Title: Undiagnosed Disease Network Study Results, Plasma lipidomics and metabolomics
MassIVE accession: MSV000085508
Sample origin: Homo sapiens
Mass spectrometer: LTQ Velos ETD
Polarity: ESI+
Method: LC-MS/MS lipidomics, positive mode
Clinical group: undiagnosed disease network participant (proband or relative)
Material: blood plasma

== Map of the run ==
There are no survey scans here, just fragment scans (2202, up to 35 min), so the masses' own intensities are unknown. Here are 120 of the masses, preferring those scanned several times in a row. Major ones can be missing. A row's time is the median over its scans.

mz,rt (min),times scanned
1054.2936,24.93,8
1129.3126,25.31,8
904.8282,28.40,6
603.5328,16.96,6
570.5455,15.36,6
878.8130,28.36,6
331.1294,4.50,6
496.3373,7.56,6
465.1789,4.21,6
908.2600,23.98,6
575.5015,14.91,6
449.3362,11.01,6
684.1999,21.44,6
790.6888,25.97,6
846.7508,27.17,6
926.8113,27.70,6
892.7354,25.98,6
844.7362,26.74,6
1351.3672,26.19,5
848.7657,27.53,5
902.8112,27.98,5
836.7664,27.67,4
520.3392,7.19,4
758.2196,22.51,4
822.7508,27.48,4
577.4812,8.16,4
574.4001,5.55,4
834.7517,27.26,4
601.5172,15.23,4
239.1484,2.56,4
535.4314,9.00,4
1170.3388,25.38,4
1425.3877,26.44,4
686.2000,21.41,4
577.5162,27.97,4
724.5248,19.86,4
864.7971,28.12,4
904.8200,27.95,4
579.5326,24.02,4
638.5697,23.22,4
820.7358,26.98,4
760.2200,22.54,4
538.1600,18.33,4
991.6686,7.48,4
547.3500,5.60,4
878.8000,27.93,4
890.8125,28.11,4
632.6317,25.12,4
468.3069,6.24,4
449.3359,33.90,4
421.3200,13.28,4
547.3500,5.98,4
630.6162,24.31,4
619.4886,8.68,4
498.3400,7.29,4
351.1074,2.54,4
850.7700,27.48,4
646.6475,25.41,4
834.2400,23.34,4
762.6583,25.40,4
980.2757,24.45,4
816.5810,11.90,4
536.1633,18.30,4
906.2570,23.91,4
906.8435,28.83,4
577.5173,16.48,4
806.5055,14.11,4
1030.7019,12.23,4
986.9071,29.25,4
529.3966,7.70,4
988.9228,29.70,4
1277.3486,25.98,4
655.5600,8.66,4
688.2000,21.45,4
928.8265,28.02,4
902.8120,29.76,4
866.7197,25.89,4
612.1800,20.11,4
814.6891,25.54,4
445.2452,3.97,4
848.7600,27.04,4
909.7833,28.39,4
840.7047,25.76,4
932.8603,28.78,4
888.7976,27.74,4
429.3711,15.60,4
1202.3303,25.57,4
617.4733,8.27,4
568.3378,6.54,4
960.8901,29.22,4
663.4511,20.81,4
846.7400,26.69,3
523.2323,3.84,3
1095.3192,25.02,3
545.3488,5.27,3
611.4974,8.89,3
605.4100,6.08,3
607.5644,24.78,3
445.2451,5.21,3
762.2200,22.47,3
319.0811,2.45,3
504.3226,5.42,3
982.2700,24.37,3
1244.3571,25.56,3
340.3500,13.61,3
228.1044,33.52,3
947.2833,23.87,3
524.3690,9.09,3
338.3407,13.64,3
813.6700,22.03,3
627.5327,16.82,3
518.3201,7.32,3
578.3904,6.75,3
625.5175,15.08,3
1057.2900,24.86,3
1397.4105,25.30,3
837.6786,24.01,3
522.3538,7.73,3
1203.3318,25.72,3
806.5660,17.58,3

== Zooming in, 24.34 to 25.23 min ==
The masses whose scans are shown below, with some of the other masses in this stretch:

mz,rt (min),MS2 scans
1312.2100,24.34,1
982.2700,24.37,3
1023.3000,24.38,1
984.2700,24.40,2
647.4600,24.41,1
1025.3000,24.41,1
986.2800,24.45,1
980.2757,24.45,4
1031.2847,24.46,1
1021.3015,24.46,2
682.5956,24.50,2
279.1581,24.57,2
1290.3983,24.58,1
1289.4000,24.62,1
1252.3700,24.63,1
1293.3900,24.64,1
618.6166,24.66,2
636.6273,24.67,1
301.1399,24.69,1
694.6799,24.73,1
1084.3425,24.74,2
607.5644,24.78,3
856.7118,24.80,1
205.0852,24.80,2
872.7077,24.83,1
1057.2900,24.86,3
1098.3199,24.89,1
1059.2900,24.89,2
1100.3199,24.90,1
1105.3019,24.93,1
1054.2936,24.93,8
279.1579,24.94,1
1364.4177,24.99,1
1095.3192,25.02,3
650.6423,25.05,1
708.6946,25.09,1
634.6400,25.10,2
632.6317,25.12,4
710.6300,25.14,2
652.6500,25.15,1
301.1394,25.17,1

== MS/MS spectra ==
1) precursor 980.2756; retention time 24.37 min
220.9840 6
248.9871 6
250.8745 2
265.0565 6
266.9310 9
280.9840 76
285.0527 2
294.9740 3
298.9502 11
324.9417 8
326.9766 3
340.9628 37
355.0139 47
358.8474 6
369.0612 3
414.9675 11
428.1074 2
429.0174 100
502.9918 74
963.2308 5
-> Likely siloxane background ion. This scan alone may not settle the call. (p = 0.93)

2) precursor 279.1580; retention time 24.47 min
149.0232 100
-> C16H23O4+; most likely C16H22O4 as [M+H]+. No structure assigned. (p = 0.78).
Assigned peaks: 149.0232 = C8H5O3+
Chance of each structure for C16H22O4 [M+H]+: Dibutyl phthalate, CCCCOC(=O)c1ccccc1C(=O)OCCCC (0.27); Diisobutyl phthalate, CC(C)COC(=O)c1ccccc1C(=O)OCC(C)C (0.07); Octyl hydrogen phthalate, CCCCCCCCOC(=O)c1ccccc1C(=O)O (0.06); none of these (0.60)

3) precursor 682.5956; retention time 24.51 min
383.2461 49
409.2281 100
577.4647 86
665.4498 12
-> Ion formula C41H80NO6+; adduct and structure open. This scan alone may not settle the call. Some main peaks are unassigned, so the spectrum may be mixed.

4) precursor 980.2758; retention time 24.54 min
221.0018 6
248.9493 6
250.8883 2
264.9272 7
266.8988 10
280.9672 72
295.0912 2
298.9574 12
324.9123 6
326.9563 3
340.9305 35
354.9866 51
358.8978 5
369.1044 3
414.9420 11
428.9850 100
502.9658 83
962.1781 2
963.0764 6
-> Likely siloxane background ion. This scan alone may not settle the call. (p = 0.93)

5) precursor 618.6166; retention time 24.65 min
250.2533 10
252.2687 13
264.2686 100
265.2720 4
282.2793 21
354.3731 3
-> Ion formula C41H80NO2+; adduct and structure open. (p = 1.00). Class: Sphingolipids.
Assigned peaks: 250.2533 = C17H32N+; 252.2687 = C17H34N+; 264.2686 = C18H34N+; 282.2793 = C18H36NO+

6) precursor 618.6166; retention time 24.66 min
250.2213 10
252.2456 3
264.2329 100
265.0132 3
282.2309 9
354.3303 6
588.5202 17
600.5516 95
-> Ion formula C41H80NO2+; adduct and structure open. This scan alone may not settle the call. Some main peaks are unassigned, so the spectrum may be mixed.

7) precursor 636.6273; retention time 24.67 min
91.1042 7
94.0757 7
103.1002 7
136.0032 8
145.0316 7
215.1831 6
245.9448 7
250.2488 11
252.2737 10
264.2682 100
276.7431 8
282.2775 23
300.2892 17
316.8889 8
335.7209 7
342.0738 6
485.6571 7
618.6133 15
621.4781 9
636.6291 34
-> The fragments point to ceramide: Cer 18:1;O2/23:0, C41H81NO3, [M+H]+.
Assigned peaks: 264.2682 = C18H34N+; 282.2775 = C18H36NO+; 300.2892 = C18H38NO2+; 636.6291 = C41H82NO3+ (precursor)

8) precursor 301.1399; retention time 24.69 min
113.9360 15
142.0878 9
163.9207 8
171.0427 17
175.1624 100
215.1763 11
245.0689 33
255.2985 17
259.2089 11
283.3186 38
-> Tentative composition C16H22NaO4+.

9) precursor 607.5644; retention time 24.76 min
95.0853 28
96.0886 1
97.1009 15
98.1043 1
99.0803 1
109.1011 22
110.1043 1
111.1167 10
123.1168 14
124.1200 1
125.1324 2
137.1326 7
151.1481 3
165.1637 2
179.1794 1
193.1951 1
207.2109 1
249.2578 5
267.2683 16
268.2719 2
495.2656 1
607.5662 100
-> Ion formula C39H75O4+; adduct and structure open. (p = 1.00).
Assigned peaks: 95.0853 = C7H11+; 97.1009 = C7H13+; 109.1011 = C8H13+; 111.1167 = C8H15+; 123.1168 = C9H15+; 125.1324 = C9H17+; 137.1326 = C10H17+; 151.1481 = C11H19+; 165.1637 = C12H21+; 179.1794 = C13H23+; 193.1951 = C14H25+; 249.2578 = C18H33+; 267.2683 = C18H35O+; 607.5662 = C39H75O4+ (precursor)

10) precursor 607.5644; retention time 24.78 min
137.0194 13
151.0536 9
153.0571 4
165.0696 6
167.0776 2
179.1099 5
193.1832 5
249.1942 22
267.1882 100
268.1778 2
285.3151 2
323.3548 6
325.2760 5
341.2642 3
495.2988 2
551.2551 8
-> Ion formula C39H75O4+; adduct and structure open. This scan alone may not settle the call.

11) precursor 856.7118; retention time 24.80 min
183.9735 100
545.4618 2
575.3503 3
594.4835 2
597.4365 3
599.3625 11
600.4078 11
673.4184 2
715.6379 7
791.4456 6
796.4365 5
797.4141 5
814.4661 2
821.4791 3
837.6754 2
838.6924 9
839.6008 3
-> Ion formula C50H99NO7P+; adduct and structure open. This scan alone may not settle the call. Some main peaks are unassigned, so the spectrum may be mixed.

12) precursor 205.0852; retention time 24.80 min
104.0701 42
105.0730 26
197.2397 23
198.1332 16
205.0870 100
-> Ion formula C12H13O3+; adduct and structure open. This scan alone may not settle the call.

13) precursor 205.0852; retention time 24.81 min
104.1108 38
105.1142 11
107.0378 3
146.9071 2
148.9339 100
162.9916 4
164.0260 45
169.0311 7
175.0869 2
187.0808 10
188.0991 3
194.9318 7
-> Ion formula C12H13O3+; adduct and structure open. This scan alone may not settle the call. Some main peaks are unassigned, so the spectrum may be mixed.

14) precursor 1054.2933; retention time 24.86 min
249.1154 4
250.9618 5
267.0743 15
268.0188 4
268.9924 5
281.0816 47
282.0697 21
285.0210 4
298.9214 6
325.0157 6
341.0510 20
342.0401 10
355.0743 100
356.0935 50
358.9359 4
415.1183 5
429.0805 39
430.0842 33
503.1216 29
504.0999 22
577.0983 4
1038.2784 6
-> Likely siloxane background ion. This scan alone may not settle the call. (p = 0.93)

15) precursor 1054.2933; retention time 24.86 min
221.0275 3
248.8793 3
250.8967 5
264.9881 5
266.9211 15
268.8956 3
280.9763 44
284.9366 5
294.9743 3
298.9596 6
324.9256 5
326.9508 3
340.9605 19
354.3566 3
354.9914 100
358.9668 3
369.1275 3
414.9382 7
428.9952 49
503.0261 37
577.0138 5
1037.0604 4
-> Likely siloxane background ion. This scan alone may not settle the call. (p = 0.93)

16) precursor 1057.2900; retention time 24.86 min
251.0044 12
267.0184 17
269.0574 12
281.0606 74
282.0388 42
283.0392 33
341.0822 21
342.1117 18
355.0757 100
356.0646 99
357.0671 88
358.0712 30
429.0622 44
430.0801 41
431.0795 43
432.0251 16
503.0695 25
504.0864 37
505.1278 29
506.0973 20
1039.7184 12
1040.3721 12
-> Likely siloxane background ion. This scan alone may not settle the call. (p = 0.93)

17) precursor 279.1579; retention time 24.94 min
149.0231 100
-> C16H23O4+; most likely C16H22O4 as [M+H]+. No structure assigned. (p = 0.79).
Assigned peaks: 149.0231 = C8H5O3+
Chance of each structure for C16H22O4 [M+H]+: Dibutyl phthalate, CCCCOC(=O)c1ccccc1C(=O)OCCCC (0.27); Diisobutyl phthalate, CC(C)COC(=O)c1ccccc1C(=O)OCC(C)C (0.06); Octyl hydrogen phthalate, CCCCCCCCOC(=O)c1ccccc1C(=O)O (0.05); none of these (0.62)

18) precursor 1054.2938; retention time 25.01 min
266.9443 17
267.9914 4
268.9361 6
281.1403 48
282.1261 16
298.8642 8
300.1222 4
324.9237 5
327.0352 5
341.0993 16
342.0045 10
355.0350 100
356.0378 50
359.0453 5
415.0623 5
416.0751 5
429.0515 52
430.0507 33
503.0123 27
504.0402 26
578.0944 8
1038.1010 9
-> Likely siloxane background ion. This scan alone may not settle the call. (p = 0.93)

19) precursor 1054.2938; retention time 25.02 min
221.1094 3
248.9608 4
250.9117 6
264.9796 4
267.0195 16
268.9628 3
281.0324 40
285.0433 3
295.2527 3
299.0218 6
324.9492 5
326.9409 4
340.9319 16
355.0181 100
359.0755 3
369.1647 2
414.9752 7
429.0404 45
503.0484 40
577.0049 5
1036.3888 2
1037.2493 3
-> Likely siloxane background ion. This scan alone may not settle the call. (p = 0.93)

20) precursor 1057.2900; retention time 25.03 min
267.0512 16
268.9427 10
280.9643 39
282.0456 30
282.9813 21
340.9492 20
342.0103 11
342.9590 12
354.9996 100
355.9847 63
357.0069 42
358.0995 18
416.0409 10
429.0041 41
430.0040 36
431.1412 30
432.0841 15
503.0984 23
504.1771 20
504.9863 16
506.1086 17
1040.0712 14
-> Likely siloxane background ion. This scan alone may not settle the call. (p = 0.93)

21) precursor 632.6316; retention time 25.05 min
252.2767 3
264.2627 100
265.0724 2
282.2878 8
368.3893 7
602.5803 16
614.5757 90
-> Tentative composition C42H82NO2+. This scan alone may not settle the call. Some main peaks are unassigned, so the spectrum may be mixed.

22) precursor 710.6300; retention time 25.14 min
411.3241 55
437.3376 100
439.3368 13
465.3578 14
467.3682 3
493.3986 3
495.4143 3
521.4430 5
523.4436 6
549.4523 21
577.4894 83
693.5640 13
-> Ion formula C43H84NO6+; adduct and structure open. This scan alone may not settle the call. Some main peaks are unassigned, so the spectrum may be mixed.

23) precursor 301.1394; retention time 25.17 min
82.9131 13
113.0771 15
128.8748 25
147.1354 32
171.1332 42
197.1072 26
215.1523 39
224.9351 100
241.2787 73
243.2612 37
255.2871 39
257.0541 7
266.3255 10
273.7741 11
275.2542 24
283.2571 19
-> Ion formula C16H22NaO4+; adduct and structure open. Another ion of the same compound would help confirm this.

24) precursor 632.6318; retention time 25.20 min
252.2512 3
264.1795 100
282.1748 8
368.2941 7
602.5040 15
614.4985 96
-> Likely inorganic or metal-containing ion. (p = 0.80)

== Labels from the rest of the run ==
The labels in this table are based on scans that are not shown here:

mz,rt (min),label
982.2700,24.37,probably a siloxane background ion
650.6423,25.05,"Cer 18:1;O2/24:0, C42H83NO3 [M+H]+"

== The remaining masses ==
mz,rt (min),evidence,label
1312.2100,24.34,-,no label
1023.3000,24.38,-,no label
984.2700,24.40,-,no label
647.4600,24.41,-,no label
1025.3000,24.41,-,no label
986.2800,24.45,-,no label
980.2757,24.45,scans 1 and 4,probably a siloxane background ion
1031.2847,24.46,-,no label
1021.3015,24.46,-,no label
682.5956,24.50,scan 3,probably C41H80NO6+ (the spectrum may be mixed)
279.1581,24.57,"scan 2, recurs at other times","probably C16H22O4 [M+H]+ (perhaps background, or a peak's tail)"
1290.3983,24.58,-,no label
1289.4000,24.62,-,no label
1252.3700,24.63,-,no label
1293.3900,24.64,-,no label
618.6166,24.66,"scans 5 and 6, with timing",probably [M+H-H2O]+ of the molecule that gives 636.6273 (Cer 18:1;O2/23:0)
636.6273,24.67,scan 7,"Cer 18:1;O2/23:0, C41H81NO3 [M+H]+"
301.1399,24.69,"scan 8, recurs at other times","tentatively C16H22NaO4+ (perhaps background, or a peak's tail)"
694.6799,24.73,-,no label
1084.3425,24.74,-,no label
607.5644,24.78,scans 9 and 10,C39H75O4+
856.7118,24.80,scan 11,probably C50H99NO7P+ (the spectrum may be mixed)
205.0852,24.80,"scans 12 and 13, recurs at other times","probably C12H13O3+ (perhaps background, or a peak's tail)"
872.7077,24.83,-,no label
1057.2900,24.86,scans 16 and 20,probably a siloxane background ion
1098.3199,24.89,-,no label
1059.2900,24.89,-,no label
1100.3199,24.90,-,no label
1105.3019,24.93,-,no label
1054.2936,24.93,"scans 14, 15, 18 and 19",probably a siloxane background ion
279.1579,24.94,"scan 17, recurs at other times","probably C16H22O4 [M+H]+ (perhaps background, or a peak's tail)"
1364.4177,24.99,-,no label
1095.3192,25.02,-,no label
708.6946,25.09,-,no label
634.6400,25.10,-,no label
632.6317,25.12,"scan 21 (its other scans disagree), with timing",probably [M+H-H2O]+ of the molecule that gives 650.6423 (Cer 18:1;O2/24:0)
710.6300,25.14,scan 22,probably C43H84NO6+ (the spectrum may be mixed)
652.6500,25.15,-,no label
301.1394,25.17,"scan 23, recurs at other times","probably C16H22NaO4+ (perhaps background, or a peak's tail)"

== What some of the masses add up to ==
- At 24.67 min, 2 masses probably come from one molecule, Cer 18:1;O2/23:0 (C41H81NO3): 636.6273 [M+H]+ and 618.6166 [M+H-H2O]+.
- At 25.05 min, 2 masses probably come from one molecule, Cer 18:1;O2/24:0 (C42H83NO3): 650.6423 [M+H]+ and 632.6317 [M+H-H2O]+.